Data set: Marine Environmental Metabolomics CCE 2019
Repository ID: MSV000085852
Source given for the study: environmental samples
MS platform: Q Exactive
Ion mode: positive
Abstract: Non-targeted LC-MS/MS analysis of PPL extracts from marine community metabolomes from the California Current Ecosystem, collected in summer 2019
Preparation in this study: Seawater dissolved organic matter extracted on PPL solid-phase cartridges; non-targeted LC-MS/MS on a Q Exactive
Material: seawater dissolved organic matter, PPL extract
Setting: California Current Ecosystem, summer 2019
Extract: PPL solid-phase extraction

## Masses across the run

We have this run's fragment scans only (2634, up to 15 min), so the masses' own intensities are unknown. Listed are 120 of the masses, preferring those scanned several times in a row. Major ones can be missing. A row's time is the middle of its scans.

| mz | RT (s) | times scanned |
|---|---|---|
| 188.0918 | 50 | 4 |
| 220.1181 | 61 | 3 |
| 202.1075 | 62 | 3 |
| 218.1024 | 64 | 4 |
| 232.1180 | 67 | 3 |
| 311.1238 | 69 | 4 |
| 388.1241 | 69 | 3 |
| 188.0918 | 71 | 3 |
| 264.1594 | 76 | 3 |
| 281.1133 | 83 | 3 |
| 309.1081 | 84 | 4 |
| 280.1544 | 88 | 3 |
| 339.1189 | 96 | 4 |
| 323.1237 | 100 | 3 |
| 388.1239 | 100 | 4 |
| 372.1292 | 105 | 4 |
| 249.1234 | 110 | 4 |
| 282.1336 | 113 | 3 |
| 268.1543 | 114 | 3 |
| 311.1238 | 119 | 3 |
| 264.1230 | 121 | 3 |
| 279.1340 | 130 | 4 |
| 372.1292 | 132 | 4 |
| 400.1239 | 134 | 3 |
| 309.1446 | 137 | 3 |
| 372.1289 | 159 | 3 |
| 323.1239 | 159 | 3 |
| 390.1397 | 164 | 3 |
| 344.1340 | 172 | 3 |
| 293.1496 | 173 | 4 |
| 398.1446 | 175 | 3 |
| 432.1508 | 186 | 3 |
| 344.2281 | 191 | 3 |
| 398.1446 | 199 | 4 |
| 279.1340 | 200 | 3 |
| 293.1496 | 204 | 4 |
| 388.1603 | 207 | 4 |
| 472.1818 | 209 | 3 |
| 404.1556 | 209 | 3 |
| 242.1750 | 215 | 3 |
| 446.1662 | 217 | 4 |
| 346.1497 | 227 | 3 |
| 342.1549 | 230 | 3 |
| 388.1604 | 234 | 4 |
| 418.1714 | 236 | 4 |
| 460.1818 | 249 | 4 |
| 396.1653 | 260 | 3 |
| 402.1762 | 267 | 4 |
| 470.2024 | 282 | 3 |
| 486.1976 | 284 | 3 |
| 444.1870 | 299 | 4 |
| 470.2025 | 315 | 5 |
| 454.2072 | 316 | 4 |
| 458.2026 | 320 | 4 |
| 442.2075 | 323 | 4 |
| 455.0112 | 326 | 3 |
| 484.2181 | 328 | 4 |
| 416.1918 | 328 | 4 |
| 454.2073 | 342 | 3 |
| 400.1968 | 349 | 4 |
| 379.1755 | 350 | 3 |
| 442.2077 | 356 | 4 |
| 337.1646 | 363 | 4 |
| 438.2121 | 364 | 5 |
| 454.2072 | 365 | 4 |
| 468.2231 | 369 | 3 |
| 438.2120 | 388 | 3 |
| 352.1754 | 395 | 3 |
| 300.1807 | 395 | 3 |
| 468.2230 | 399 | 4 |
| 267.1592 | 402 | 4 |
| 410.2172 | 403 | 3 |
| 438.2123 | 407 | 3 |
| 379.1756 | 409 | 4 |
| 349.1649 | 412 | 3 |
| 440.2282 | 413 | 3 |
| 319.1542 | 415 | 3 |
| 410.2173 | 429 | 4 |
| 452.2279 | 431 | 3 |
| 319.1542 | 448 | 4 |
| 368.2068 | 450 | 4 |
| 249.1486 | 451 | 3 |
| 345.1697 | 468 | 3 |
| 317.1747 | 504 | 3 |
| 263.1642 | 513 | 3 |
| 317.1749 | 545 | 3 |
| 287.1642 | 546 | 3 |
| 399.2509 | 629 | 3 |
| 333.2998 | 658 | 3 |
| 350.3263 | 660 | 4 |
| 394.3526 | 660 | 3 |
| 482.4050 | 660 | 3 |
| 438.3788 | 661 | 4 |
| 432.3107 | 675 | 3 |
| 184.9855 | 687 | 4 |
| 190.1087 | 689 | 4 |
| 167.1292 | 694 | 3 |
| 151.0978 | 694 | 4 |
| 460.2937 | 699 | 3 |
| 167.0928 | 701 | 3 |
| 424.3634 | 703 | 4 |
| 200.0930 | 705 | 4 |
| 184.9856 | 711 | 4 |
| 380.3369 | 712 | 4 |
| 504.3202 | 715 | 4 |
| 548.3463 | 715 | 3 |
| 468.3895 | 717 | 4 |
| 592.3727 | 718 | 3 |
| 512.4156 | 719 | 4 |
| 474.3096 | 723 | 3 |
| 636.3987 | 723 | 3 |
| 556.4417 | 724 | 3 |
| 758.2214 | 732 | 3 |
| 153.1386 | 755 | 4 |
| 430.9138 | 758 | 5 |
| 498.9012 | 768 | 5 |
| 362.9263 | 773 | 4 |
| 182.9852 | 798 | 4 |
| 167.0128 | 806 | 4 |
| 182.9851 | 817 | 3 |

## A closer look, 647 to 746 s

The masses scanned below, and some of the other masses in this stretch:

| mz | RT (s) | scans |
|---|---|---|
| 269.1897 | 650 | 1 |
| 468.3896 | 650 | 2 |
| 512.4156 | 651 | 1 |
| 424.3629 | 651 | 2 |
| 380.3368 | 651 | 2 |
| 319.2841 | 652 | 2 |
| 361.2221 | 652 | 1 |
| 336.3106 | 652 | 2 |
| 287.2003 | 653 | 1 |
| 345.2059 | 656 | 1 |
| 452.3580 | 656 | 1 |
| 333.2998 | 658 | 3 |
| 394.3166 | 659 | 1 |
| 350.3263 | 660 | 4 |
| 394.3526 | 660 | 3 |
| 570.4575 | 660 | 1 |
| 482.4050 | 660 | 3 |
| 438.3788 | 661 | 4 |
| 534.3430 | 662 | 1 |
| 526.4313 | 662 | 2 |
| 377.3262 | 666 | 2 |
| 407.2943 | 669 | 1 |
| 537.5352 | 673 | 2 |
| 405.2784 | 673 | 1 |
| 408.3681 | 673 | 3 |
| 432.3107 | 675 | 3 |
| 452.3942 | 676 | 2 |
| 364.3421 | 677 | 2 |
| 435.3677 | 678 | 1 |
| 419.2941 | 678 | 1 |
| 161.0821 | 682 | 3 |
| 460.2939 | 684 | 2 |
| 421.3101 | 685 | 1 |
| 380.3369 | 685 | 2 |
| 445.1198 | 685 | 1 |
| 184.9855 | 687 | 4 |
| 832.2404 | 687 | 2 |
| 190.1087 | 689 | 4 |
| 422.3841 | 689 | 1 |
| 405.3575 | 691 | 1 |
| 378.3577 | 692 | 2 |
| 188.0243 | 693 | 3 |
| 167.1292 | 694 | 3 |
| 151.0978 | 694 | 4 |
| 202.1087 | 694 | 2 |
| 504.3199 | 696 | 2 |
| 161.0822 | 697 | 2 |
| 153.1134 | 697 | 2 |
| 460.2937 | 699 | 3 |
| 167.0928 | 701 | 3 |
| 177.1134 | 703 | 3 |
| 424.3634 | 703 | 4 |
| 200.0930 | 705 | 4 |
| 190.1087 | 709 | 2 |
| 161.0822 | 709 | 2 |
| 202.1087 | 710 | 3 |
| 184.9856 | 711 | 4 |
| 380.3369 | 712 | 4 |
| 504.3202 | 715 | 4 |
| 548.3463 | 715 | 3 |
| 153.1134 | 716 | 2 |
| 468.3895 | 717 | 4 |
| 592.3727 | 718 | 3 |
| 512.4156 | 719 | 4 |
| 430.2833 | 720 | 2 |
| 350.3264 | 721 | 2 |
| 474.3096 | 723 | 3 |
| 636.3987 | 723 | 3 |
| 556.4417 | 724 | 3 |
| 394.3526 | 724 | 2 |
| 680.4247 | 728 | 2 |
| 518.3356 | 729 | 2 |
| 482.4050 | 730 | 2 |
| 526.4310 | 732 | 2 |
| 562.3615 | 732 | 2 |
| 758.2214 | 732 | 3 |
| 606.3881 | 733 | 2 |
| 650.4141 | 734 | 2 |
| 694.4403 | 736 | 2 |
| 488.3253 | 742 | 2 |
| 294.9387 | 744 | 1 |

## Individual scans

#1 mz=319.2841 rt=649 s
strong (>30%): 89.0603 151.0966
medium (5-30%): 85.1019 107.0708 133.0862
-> Putatively Triethylene Glycol Monododecyl Ether (C18H38O4, [M+H]+): C(COCCO)OCCOCCCCCCCCCCCC Chain isomers are possible.
Peak assignments: m/z 85.1019 C6H13+; m/z 107.0708 C4H11O3+; m/z 151.0966 C6H15O4+

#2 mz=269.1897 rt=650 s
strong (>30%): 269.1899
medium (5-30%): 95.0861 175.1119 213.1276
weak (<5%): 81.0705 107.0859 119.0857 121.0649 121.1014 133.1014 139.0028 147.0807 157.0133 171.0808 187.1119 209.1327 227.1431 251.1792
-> Composition C19H25O+; not identified further.
Peak assignments: m/z 81.0705 C6H9+; m/z 95.0861 C7H11+; m/z 107.0859 C8H11+; m/z 119.0857 C9H11+; m/z 121.0649 C8H9O+; m/z 121.1014 C9H13+; m/z 147.0807 C10H11O+; m/z 171.0808 C12H11O+ loss of C7H14; m/z 175.1119 C12H15O+ loss of C7H10; m/z 187.1119 C13H15O+ loss of C6H10; m/z 209.1327 C16H17+ loss of C3H8O; m/z 213.1276 C15H17O+ loss of C4H8; m/z 227.1431 C16H19O+ loss of C3H6; m/z 269.1899 C19H25O+ precursor

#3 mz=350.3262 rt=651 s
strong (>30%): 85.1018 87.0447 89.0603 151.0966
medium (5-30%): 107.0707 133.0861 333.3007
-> C19H44NO4+; most likely C19H40O4 as [M+NH4]+. No structure assigned. Class: Organooxygen compounds.
Chance of each structure for C19H40O4 [M+NH4]+: 2-[2-(2-tridecoxyethoxy)ethoxy]ethanol, CCCCCCCCCCCCCOCCOCCOCCO: 0.46; 2-[2-[2-(11-methyldodecoxy)ethoxy]ethoxy]ethanol, CC(C)CCCCCCCCCCOCCOCCOCCO: 0.05; CCCCCCCCCCCCOCCCOCCOCCO (in silico): 0.03; none of these: 0.46
Peak assignments: m/z 85.1018 C6H13+; m/z 87.0447 C4H7O2+; m/z 107.0707 C4H11O3+; m/z 151.0966 C6H15O4+; m/z 333.3007 C19H41O4+ loss of NH3

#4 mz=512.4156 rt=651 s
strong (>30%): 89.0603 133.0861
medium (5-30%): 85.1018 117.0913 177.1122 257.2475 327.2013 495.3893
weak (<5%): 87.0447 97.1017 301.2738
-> Level 3: related to the [M+NH4]+ ion of Polidocanol, CCCCCCCCCCCCOCCOCCOCCOCCOCCOCCOCCOCCOCCO, with -C4H8O2 (-88.0524 Da). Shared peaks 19, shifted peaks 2. Likely C26H54O8, observed as [M+NH4]+. Treat the relationship as a lead only.
Peak assignments: m/z 85.1018 C6H13+; m/z 87.0447 C4H7O2+; m/z 89.0603 C4H9O2+; m/z 97.1017 C7H13+; m/z 117.0913 C6H13O2+; m/z 177.1122 C8H17O4+; m/z 257.2475 C16H33O2+; m/z 327.2013 C14H31O8+; m/z 495.3893 C26H55O8+ loss of NH3

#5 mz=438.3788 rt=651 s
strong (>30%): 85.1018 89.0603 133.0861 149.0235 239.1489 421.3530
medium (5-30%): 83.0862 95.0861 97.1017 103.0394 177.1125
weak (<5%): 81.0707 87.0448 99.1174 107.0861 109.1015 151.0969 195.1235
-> C23H52NO6+; most likely C23H48O6 as [M+NH4]+. No structure assigned. Class: Organooxygen compounds.
Chance of each structure for C23H48O6 [M+NH4]+: 2-[2-[2-[2-(2-tridecoxyethoxy)ethoxy]ethoxy]ethoxy]ethanol, CCCCCCCCCCCCCOCCOCCOCCOCCOCCO: 0.27; none of these: 0.73
Peak assignments: m/z 81.0707 C6H9+; m/z 83.0862 C6H11+; m/z 85.1018 C6H13+; m/z 95.0861 C7H11+; m/z 97.1017 C7H13+; m/z 103.0394 C4H7O3+; m/z 107.0861 C8H11+; m/z 109.1015 C8H13+; m/z 151.0969 C6H15O4+; m/z 195.1235 C8H19O5+; m/z 239.1489 C10H23O6+; m/z 421.3530 C23H49O6+ loss of NH3

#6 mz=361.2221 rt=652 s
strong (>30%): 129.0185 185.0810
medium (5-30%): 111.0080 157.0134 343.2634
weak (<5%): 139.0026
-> Tributyl citrate, CCCCOC(=O)CC(O)(CC(=O)OCCCC)C(=O)OCCCC or a close isomer (C18H32O7, [M+H]+). Class: Carboxylic acids and derivatives.
Chance of each structure for C18H32O7 [M+H]+: Tributyl citrate, CCCCOC(=O)CC(O)(CC(=O)OCCCC)C(=O)OCCCC: 0.29; tris(2-methylpropyl) 2-hydroxypropane-1,2,3-tricarboxylate, CC(C)COC(=O)CC(O)(CC(=O)OCC(C)C)C(=O)OCC(C)C: 0.04; none of these: 0.67
Peak assignments: m/z 111.0080 C5H3O3+; m/z 129.0185 C5H5O4+; m/z 157.0134 C6H5O5+; m/z 185.0810 C9H13O4+

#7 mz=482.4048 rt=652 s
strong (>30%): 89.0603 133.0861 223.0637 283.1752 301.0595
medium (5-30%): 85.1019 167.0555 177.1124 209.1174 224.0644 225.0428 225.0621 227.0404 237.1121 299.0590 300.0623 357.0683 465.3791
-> C25H56NO7+; most likely C25H52O7 as [M+NH4]+. No structure assigned.
Peak assignments: m/z 85.1019 C6H13+; m/z 167.0555 C5H11O6+; m/z 209.1174 C12H17O3+; m/z 283.1752 C12H27O7+; m/z 465.3791 C25H53O7+ loss of NH3

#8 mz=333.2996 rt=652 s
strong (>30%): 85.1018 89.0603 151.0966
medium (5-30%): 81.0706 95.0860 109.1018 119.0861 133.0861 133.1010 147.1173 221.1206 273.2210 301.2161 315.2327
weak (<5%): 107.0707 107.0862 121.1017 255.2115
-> Appears at about the same time as scan 3, and the two masses fit one molecule, C19H40O4, as [M+NH4]+ there and [M+H]+ here. That would make the ion C19H41O4+.
Chance of each structure for C19H40O4 [M+H]+: 2-[2-(2-tridecoxyethoxy)ethoxy]ethanol, CCCCCCCCCCCCCOCCOCCOCCO: 0.51; none of these: 0.49
Peak assignments: m/z 81.0706 C6H9+; m/z 85.1018 C6H13+; m/z 95.0860 C7H11+; m/z 107.0707 C4H11O3+; m/z 107.0862 C8H11+; m/z 109.1018 C8H13+; m/z 119.0861 C9H11+; m/z 121.1017 C9H13+; m/z 147.1173 C11H15+; m/z 151.0966 C6H15O4+

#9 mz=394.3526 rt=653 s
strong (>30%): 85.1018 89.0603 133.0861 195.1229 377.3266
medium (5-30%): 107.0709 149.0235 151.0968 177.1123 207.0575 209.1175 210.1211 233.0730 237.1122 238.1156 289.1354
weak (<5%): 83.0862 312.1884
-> C21H48NO5+; most likely C21H44O5 as [M+NH4]+. No structure assigned.
Chance of each structure for C21H44O5 [M+NH4]+: 2-[2-[2-(2-tridecoxyethoxy)ethoxy]ethoxy]ethanol, CCCCCCCCCCCCCOCCOCCOCCOCCO: 0.39; 2-[2-[2-[2-(11-methyldodecoxy)ethoxy]ethoxy]ethoxy]ethanol, CC(C)CCCCCCCCCCOCCOCCOCCOCCO: 0.11; CCCCCCCCCC(C)CCOCCOCCOCCOCCO (in silico): 0.03; none of these: 0.47
Peak assignments: m/z 83.0862 C6H11+; m/z 85.1018 C6H13+; m/z 107.0709 C4H11O3+; m/z 151.0968 C6H15O4+; m/z 195.1229 C8H19O5+; m/z 377.3266 C21H45O5+ loss of NH3

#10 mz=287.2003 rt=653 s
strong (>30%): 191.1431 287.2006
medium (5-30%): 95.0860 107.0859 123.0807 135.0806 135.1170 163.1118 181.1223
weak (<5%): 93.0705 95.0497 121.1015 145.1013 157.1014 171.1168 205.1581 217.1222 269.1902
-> Composition C19H27O2+; not identified further.
Peak assignments: m/z 93.0705 C7H9+; m/z 95.0497 C6H7O+; m/z 95.0860 C7H11+; m/z 107.0859 C8H11+; m/z 121.1015 C9H13+; m/z 123.0807 C8H11O+; m/z 135.0806 C9H11O+; m/z 135.1170 C10H15+; m/z 157.1014 C12H13+; m/z 163.1118 C11H15O+; m/z 171.1168 C13H15+; m/z 181.1223 C11H17O2+; m/z 191.1431 C13H19O+ loss of C6H8O; m/z 217.1222 C14H17O2+ loss of C5H10; m/z 269.1902 C19H25O+ loss of H2O; m/z 287.2006 C19H27O2+ precursor

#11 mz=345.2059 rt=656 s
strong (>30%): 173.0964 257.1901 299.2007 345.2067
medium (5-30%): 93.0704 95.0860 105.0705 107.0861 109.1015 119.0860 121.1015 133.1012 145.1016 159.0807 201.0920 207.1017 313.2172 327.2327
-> Composition C21H29O4+; not identified further.
Peak assignments: m/z 93.0704 C7H9+; m/z 95.0860 C7H11+; m/z 105.0705 C8H9+; m/z 107.0861 C8H11+; m/z 109.1015 C8H13+; m/z 119.0860 C9H11+; m/z 121.1015 C9H13+; m/z 159.0807 C11H11O+; m/z 173.0964 C12H13O+; m/z 201.0920 C13H13O2+; m/z 207.1017 C12H15O3+; m/z 257.1901 C18H25O+ loss of C3H4O3; m/z 299.2007 C20H27O2+ loss of CH2O2; m/z 345.2067 C21H29O4+ precursor

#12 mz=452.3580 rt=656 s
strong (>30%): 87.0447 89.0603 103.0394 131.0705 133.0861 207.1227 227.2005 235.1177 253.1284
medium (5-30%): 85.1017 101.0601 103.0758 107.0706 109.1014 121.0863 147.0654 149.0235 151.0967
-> C23H50NO7+; most likely C23H46O7 as [M+NH4]+. No structure assigned. Class: Carboxylic acids and derivatives.
Peak assignments: m/z 85.1017 C6H13+; m/z 87.0447 C4H7O2+; m/z 89.0603 C4H9O2+; m/z 101.0601 C5H9O2+; m/z 103.0394 C4H7O3+; m/z 103.0758 C5H11O2+; m/z 107.0706 C4H11O3+; m/z 109.1014 C8H13+; m/z 121.0863 C5H13O3+; m/z 131.0705 C6H11O3+; m/z 147.0654 C6H11O4+; m/z 151.0967 C6H15O4+; m/z 207.1227 C9H19O5+; m/z 227.2005 C14H27O2+; m/z 235.1177 C10H19O6+; m/z 253.1284 C10H21O7+

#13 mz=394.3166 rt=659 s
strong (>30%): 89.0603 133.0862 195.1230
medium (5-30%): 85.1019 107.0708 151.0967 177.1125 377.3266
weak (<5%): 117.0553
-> C20H44NO6+; most likely C20H40O6 as [M+NH4]+. No structure assigned.
Peak assignments: m/z 85.1019 C6H13+; m/z 89.0603 C4H9O2+; m/z 107.0708 C4H11O3+; m/z 151.0967 C6H15O4+; m/z 177.1125 C8H17O4+; m/z 195.1230 C8H19O5+

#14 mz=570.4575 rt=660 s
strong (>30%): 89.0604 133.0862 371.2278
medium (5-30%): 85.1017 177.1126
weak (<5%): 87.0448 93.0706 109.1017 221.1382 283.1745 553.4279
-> C29H64NO9+; most likely C29H60O9 as [M+NH4]+. No structure assigned.
Chance of each structure for C29H60O9 [M+NH4]+: CCCCCCCCCCCC(C)OCCOCCOCCOCCOCCOCCOCCOCCO: 0.26; CCCCCCCCCCCCCOCCOCCOCCOCCOCCOCCOCCOCCO: 0.14; CCCCCCCCCCC(CC)OCCOCCOCCOCCOCCOCCOCCOCCO (in silico): 0.04; CCCCCCC(CCCCCC)OCCOCCOCCOCCOCCOCCOCCOCCO (in silico): 0.03; none of these: 0.53
Peak assignments: m/z 85.1017 C6H13+; m/z 89.0604 C4H9O2+; m/z 177.1126 C8H17O4+; m/z 371.2278 C16H35O9+

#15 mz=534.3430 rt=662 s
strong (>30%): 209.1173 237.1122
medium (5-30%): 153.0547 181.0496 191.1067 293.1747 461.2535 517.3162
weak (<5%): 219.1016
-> C30H48NO7+; most likely C30H44O7 as [M+NH4]+. No structure assigned.
Peak assignments: m/z 153.0547 C8H9O3+; m/z 181.0496 C9H9O4+; m/z 191.1067 C12H15O2+; m/z 209.1173 C12H17O3+; m/z 237.1122 C13H17O4+; m/z 293.1747 C17H25O4+; m/z 461.2535 C26H37O7+ loss of C4H11N; m/z 517.3162 C30H45O7+ loss of NH3

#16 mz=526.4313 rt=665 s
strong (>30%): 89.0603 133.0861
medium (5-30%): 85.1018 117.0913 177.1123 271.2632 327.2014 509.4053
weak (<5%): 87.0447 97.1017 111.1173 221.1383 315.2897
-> C27H60NO8+; most likely C27H56O8 as [M+NH4]+. No structure assigned.
Chance of each structure for C27H56O8 [M+NH4]+: CCCCCCCCCCCCCOCCOCCOCCOCCOCCOCCOCCO: 0.19; CCCCCCCCCCCC(C)OCCOCCOCCOCCOCCOCCOCCO (in silico): 0.10; none of these: 0.71
Peak assignments: m/z 85.1018 C6H13+; m/z 97.1017 C7H13+; m/z 117.0913 C6H13O2+; m/z 271.2632 C17H35O2+; m/z 327.2014 C14H31O8+; m/z 509.4053 C27H57O8+ loss of NH3

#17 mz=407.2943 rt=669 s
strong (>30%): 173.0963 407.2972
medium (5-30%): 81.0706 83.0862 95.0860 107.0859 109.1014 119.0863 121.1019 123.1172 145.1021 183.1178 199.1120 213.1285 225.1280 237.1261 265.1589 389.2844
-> Composition C28H39O2+; not identified further.
Peak assignments: m/z 81.0706 C6H9+; m/z 83.0862 C6H11+; m/z 95.0860 C7H11+; m/z 107.0859 C8H11+; m/z 109.1014 C8H13+; m/z 119.0863 C9H11+; m/z 121.1019 C9H13+; m/z 123.1172 C9H15+; m/z 173.0963 C12H13O+; m/z 183.1178 C14H15+; m/z 199.1120 C14H15O+; m/z 213.1285 C15H17O+; m/z 225.1280 C16H17O+; m/z 265.1589 C19H21O+; m/z 389.2844 C28H37O+ loss of H2O; m/z 407.2972 C28H39O2+ precursor

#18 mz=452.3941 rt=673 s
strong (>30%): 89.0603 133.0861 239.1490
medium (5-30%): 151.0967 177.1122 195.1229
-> [M+NH4]+ of C24H50O6; probably CCCCCCCCCCCCCCOCCOCCOCCOCCOCCO or a near isomer.
Peak assignments: m/z 151.0967 C6H15O4+; m/z 195.1229 C8H19O5+; m/z 239.1490 C10H23O6+

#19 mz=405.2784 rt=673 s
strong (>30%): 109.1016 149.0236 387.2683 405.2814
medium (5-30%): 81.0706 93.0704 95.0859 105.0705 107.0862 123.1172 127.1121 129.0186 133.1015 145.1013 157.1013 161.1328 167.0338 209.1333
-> Ion formula probably C28H37O2+.
Peak assignments: m/z 81.0706 C6H9+; m/z 93.0704 C7H9+; m/z 95.0859 C7H11+; m/z 105.0705 C8H9+; m/z 107.0862 C8H11+; m/z 109.1016 C8H13+; m/z 123.1172 C9H15+; m/z 127.1121 C8H15O+; m/z 157.1013 C12H13+; m/z 161.1328 C12H17+; m/z 209.1333 C16H17+; m/z 387.2683 C28H35O+ loss of H2O; m/z 405.2814 C28H37O2+ precursor

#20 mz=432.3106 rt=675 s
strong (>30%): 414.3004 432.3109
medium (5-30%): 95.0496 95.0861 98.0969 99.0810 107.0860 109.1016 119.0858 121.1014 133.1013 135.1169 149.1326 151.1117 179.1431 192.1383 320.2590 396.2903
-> Composition C26H42NO4+; not identified further.
Peak assignments: m/z 95.0496 C6H7O+; m/z 95.0861 C7H11+; m/z 98.0969 C6H12N+; m/z 99.0810 C6H11O+; m/z 107.0860 C8H11+; m/z 109.1016 C8H13+; m/z 119.0858 C9H11+; m/z 121.1014 C9H13+; m/z 135.1169 C10H15+; m/z 149.1326 C11H17+; m/z 151.1117 C10H15O+; m/z 179.1431 C12H19O+; m/z 192.1383 C12H18NO+; m/z 320.2590 C20H34NO2+; m/z 396.2903 C26H38NO2+ loss of 2 H2O; m/z 414.3004 C26H40NO3+ loss of H2O; m/z 432.3109 C26H42NO4+ precursor

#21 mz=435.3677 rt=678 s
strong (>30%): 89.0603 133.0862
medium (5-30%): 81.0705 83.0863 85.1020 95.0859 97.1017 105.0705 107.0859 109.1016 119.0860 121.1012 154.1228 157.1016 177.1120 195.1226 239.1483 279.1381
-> Comes out with scan 18, and together they fit one molecule, C24H50O6, as [M+NH4]+ there and [M+H]+ here. That would make the ion C24H51O6+.
Chance of each structure for C24H50O6 [M+H]+: CCCCCCCCCCCCCCOCCOCCOCCOCCOCCO: 0.52; none of these: 0.48
Peak assignments: m/z 81.0705 C6H9+; m/z 83.0863 C6H11+; m/z 85.1020 C6H13+; m/z 95.0859 C7H11+; m/z 97.1017 C7H13+; m/z 105.0705 C8H9+; m/z 107.0859 C8H11+; m/z 109.1016 C8H13+; m/z 119.0860 C9H11+; m/z 121.1012 C9H13+; m/z 157.1016 C12H13+; m/z 195.1226 C8H19O5+

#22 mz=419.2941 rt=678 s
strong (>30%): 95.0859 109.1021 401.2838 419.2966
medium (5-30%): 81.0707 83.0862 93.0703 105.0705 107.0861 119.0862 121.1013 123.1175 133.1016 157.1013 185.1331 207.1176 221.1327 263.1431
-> Composition C29H39O2+; not identified further.
Peak assignments: m/z 81.0707 C6H9+; m/z 83.0862 C6H11+; m/z 93.0703 C7H9+; m/z 95.0859 C7H11+; m/z 105.0705 C8H9+; m/z 107.0861 C8H11+; m/z 109.1021 C8H13+; m/z 119.0862 C9H11+; m/z 121.1013 C9H13+; m/z 123.1175 C9H15+; m/z 157.1013 C12H13+; m/z 185.1331 C14H17+; m/z 207.1176 C16H15+; m/z 221.1327 C17H17+; m/z 263.1431 C19H19O+; m/z 401.2838 C29H37O+ loss of H2O; m/z 419.2966 C29H39O2+ precursor

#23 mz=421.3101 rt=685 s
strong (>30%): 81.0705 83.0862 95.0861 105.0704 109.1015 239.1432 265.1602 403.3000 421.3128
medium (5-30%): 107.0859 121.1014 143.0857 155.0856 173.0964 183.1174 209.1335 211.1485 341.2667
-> Composition C29H41O2+; not identified further.
Peak assignments: m/z 81.0705 C6H9+; m/z 83.0862 C6H11+; m/z 95.0861 C7H11+; m/z 105.0704 C8H9+; m/z 107.0859 C8H11+; m/z 109.1015 C8H13+; m/z 121.1014 C9H13+; m/z 143.0857 C11H11+; m/z 155.0856 C12H11+; m/z 173.0964 C12H13O+; m/z 183.1174 C14H15+; m/z 209.1335 C16H17+; m/z 211.1485 C16H19+; m/z 239.1432 C17H19O+; m/z 265.1602 C19H21O+; m/z 403.3000 C29H39O+ loss of H2O; m/z 421.3128 C29H41O2+ precursor

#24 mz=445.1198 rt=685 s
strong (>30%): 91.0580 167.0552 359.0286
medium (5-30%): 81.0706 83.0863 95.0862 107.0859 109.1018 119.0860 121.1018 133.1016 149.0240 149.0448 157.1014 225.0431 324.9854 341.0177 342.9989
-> Reads as siloxane background ion.

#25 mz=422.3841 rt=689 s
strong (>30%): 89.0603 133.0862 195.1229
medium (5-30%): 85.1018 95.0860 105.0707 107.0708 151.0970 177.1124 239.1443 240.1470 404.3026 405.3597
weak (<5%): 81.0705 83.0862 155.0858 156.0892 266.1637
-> C23H52NO5+; most likely C23H48O5 as [M+NH4]+. No structure assigned. Class: Organooxygen compounds.
Chance of each structure for C23H48O5 [M+NH4]+: 2-[2-[2-(2-pentadecoxyethoxy)ethoxy]ethoxy]ethanol, CCCCCCCCCCCCCCCOCCOCCOCCOCCO: 0.52; none of these: 0.48
Peak assignments: m/z 81.0705 C6H9+; m/z 83.0862 C6H11+; m/z 85.1018 C6H13+; m/z 95.0860 C7H11+; m/z 105.0707 C8H9+; m/z 107.0708 C4H11O3+; m/z 151.0970 C6H15O4+; m/z 195.1229 C8H19O5+; m/z 405.3597 C23H49O5+ loss of NH3

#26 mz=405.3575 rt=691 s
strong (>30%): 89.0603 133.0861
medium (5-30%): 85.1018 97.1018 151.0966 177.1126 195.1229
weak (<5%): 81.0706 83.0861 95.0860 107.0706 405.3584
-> Elutes with scan 25, and together they fit one molecule, C23H48O5, as [M+NH4]+ there and [M+H]+ here. Tentatively 2-[2-[2-(2-pentadecoxyethoxy)ethoxy]ethoxy]ethanol, CCCCCCCCCCCCCCCOCCOCCOCCOCCO or a related isomer (C23H48O5, [M+H]+). Class: Organooxygen compounds.
Peak assignments: m/z 83.0861 C6H11+; m/z 85.1018 C6H13+; m/z 97.1018 C7H13+; m/z 107.0706 C4H11O3+; m/z 151.0966 C6H15O4+; m/z 195.1229 C8H19O5+; m/z 405.3584 C23H49O5+ precursor

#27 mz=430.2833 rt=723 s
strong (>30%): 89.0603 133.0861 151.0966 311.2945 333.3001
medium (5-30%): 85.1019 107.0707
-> [M+NH4]+ of C19H40O7S; probably 2-[2-(2-tridecoxyethoxy)ethoxy]ethyl hydrogen sulfate, CCCCCCCCCCCCCOCCOCCOCCOS(=O)(=O)O or a near isomer. Class: Organic sulfuric acids and derivatives.
Peak assignments: m/z 85.1019 C6H13+; m/z 89.0603 C4H9O2+; m/z 107.0707 C4H11O3+; m/z 151.0966 C6H15O4+; m/z 333.3001 C19H41O4+ loss of H3NO3S

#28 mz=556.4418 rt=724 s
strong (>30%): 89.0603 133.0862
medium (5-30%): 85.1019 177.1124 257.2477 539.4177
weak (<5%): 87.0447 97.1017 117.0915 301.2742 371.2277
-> Tentatively Octaethylene glycol monododecyl ether, CCCCCCCCCCCCOCCOCCOCCOCCOCCOCCOCCOCCO or a related isomer (C28H58O9, [M+NH4]+). Class: Organooxygen compounds.
Chance of each structure for C28H58O9 [M+NH4]+: Octaethylene glycol monododecyl ether, CCCCCCCCCCCCOCCOCCOCCOCCOCCOCCOCCOCCO: 0.38; none of these: 0.62
Peak assignments: m/z 85.1019 C6H13+; m/z 87.0447 C4H7O2+; m/z 89.0603 C4H9O2+; m/z 117.0915 C6H13O2+; m/z 177.1124 C8H17O4+; m/z 257.2477 C16H33O2+; m/z 371.2277 C16H35O9+; m/z 539.4177 C28H59O9+ loss of NH3

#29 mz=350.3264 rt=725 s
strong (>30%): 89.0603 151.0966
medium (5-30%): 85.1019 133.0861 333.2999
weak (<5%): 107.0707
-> Tentatively 2-[2-(2-tridecoxyethoxy)ethoxy]ethanol, CCCCCCCCCCCCCOCCOCCOCCO or a related isomer (C19H40O4, [M+NH4]+). Class: Organooxygen compounds.
Peak assignments: m/z 85.1019 C6H13+; m/z 151.0966 C6H15O4+; m/z 333.2999 C19H41O4+ loss of NH3

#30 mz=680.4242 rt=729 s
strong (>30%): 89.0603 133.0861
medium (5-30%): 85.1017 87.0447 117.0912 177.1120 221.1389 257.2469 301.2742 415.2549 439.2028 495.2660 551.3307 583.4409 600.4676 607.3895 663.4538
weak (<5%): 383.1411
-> Tentatively CCCCCCCCCCCCOCCOCCOCCOCCOCCOCCOCCOCCOCCOS(=O)(=O)O or a related isomer (C30H62O13S, [M+NH4]+). Class: Organic sulfuric acids and derivatives.
Peak assignments: m/z 85.1017 C6H13+; m/z 87.0447 C4H7O2+; m/z 89.0603 C4H9O2+; m/z 117.0912 C6H13O2+; m/z 177.1120 C8H17O4+; m/z 221.1389 C10H21O5+; m/z 301.2742 C18H37O3+; m/z 415.2549 C18H39O10+

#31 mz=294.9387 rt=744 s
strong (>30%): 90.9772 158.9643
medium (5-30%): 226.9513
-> Reads as salt cluster ion.

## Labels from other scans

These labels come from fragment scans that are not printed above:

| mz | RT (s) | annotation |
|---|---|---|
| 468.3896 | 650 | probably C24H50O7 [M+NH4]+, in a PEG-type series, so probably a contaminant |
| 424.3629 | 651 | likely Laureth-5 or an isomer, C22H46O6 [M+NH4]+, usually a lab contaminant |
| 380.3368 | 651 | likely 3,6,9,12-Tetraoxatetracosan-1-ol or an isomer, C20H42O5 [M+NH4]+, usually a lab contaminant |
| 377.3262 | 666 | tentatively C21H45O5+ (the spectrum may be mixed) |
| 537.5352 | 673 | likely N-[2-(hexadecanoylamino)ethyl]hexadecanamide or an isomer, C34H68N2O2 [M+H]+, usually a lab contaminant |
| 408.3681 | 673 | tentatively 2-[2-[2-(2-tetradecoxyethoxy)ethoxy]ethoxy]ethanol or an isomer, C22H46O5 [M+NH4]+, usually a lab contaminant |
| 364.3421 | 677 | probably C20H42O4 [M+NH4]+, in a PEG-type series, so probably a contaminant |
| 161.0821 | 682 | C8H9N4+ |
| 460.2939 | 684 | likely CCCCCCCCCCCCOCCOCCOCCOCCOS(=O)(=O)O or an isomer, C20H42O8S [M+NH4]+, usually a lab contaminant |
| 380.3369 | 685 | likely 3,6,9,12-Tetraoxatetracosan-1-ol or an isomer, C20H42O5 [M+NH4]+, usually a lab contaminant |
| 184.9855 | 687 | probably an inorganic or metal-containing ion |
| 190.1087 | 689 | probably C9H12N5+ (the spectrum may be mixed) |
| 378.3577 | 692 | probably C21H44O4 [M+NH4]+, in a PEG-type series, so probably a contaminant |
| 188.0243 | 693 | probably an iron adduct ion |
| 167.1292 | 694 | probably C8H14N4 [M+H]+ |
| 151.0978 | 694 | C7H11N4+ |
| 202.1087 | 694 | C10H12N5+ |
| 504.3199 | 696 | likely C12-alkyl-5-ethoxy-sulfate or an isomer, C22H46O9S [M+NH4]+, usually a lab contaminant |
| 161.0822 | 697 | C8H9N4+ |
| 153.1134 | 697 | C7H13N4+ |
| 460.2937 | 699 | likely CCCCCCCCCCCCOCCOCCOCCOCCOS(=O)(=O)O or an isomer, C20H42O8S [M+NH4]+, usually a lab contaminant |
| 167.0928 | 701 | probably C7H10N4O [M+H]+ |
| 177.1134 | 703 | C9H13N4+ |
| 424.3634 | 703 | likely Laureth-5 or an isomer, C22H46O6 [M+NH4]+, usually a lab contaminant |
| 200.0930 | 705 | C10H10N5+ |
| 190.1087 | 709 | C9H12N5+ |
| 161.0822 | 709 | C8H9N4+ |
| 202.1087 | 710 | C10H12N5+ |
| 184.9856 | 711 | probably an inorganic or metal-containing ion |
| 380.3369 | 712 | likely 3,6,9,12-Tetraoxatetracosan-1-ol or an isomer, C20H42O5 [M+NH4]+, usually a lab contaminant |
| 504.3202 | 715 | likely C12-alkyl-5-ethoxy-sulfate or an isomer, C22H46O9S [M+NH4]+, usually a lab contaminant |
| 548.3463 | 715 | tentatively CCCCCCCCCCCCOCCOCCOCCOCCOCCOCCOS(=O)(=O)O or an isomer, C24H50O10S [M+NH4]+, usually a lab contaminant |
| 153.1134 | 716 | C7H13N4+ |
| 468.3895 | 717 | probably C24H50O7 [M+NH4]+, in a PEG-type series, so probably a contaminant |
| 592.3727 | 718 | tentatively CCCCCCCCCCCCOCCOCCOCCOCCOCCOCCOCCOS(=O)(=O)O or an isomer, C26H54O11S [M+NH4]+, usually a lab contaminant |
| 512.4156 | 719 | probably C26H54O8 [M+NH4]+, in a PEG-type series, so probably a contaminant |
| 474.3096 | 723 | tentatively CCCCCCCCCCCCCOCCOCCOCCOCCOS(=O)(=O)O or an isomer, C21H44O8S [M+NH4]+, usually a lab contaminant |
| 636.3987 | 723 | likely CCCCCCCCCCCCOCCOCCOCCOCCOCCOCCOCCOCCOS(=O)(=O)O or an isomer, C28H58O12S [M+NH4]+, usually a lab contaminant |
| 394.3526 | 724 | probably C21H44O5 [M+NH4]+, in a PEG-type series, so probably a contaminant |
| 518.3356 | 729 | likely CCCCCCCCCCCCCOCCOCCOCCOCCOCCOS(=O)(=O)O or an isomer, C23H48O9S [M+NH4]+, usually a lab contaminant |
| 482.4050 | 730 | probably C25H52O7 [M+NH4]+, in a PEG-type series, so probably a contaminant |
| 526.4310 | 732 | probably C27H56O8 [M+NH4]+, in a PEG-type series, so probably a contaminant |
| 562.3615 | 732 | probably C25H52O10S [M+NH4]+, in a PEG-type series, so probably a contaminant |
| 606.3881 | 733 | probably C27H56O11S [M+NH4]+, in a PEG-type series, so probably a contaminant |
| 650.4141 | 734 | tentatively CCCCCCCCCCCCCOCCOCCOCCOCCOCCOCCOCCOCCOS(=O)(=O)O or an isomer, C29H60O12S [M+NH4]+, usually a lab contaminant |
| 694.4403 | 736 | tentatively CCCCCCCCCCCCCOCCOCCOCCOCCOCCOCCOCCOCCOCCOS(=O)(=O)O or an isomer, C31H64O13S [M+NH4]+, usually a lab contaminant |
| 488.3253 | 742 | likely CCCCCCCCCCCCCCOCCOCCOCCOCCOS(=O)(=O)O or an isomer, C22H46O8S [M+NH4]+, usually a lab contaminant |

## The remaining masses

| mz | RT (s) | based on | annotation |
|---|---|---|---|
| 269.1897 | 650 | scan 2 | C19H25O+ |
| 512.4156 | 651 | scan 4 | probably C26H54O8 [M+NH4]+, in a PEG-type series, so probably a contaminant |
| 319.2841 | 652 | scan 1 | putatively Triethylene Glycol Monododecyl Ether or an isomer, C18H38O4 [M+H]+, usually a lab contaminant |
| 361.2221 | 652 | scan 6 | Tributyl citrate or an isomer, C18H32O7 [M+H]+, usually a lab contaminant |
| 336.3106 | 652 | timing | probably [M+NH4]+ of the molecule that gives 319.2841 (putatively Triethylene Glycol Monododecyl Ether or an isomer), usually a lab contaminant |
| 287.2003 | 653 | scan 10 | C19H27O2+ |
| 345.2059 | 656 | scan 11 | C21H29O4+ |
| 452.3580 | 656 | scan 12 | probably C23H46O7 [M+NH4]+ |
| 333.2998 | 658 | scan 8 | probably C19H40O4 [M+H]+ |
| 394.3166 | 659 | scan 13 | probably C20H40O6 [M+NH4]+ |
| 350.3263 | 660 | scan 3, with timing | probably [M+NH4]+ of the molecule that gives 333.2998 (C19H40O4) |
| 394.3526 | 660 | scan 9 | probably C21H44O5 [M+NH4]+, in a PEG-type series, so probably a contaminant |
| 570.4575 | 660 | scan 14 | probably C29H60O9 [M+NH4]+, in a PEG-type series, so probably a contaminant |
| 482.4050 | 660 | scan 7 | probably C25H52O7 [M+NH4]+, in a PEG-type series, so probably a contaminant |
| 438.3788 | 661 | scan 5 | probably C23H48O6 [M+NH4]+, in a PEG-type series, so probably a contaminant |
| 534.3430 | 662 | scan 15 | probably C30H44O7 [M+NH4]+ |
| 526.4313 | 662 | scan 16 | probably C27H56O8 [M+NH4]+, in a PEG-type series, so probably a contaminant |
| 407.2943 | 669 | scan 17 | C28H39O2+ |
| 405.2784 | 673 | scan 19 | tentatively C28H37O2+ |
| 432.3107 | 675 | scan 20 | C26H42NO4+ |
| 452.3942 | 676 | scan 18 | likely CCCCCCCCCCCCCCOCCOCCOCCOCCOCCO or an isomer, C24H50O6 [M+NH4]+, usually a lab contaminant |
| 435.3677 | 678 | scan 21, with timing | probably [M+H]+ of the molecule that gives 452.3942 (likely CCCCCCCCCCCCCCOCCOCCOCCOCCOCCO or an isomer), usually a lab contaminant |
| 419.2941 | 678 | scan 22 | C29H39O2+ |
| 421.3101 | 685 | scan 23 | C29H41O2+ |
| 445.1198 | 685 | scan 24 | probably a siloxane background ion |
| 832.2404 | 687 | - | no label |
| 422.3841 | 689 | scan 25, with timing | probably [M+NH4]+ of the molecule that gives 405.3575 (C23H48O5), usually a lab contaminant |
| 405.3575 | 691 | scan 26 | tentatively 2-[2-[2-(2-pentadecoxyethoxy)ethoxy]ethoxy]ethanol or an isomer, C23H48O5 [M+H]+, usually a lab contaminant |
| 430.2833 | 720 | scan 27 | likely 2-[2-(2-tridecoxyethoxy)ethoxy]ethyl hydrogen sulfate or an isomer, C19H40O7S [M+NH4]+, usually a lab contaminant |
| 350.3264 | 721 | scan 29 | tentatively 2-[2-(2-tridecoxyethoxy)ethoxy]ethanol or an isomer, C19H40O4 [M+NH4]+, usually a lab contaminant |
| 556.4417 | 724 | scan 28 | tentatively Octaethylene glycol monododecyl ether or an isomer, C28H58O9 [M+NH4]+, usually a lab contaminant |
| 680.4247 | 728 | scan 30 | tentatively CCCCCCCCCCCCOCCOCCOCCOCCOCCOCCOCCOCCOCCOS(=O)(=O)O or an isomer, C30H62O13S [M+NH4]+, usually a lab contaminant |
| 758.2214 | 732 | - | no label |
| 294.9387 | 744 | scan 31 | probably a salt cluster ion |

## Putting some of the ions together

- At 652 s, 2 masses probably come from one molecule, putatively Triethylene Glycol Monododecyl Ether or an isomer (C18H38O4), usually a lab contaminant: 319.2841 [M+H]+ and 336.3106 [M+NH4]+.
- At 658 s, 2 masses probably come from one molecule, C19H40O4: 333.2998 [M+H]+ and 350.3263 [M+NH4]+.
- At 676 s, 2 masses probably come from one molecule, likely CCCCCCCCCCCCCCOCCOCCOCCOCCOCCO or an isomer (C24H50O6), usually a lab contaminant: 452.3942 [M+NH4]+ and 435.3677 [M+H]+.
- At 691 s, 2 masses probably come from one molecule, tentatively 2-[2-[2-(2-pentadecoxyethoxy)ethoxy]ethoxy]ethanol or an isomer (C23H48O5), usually a lab contaminant: 405.3575 [M+H]+ and 422.3841 [M+NH4]+.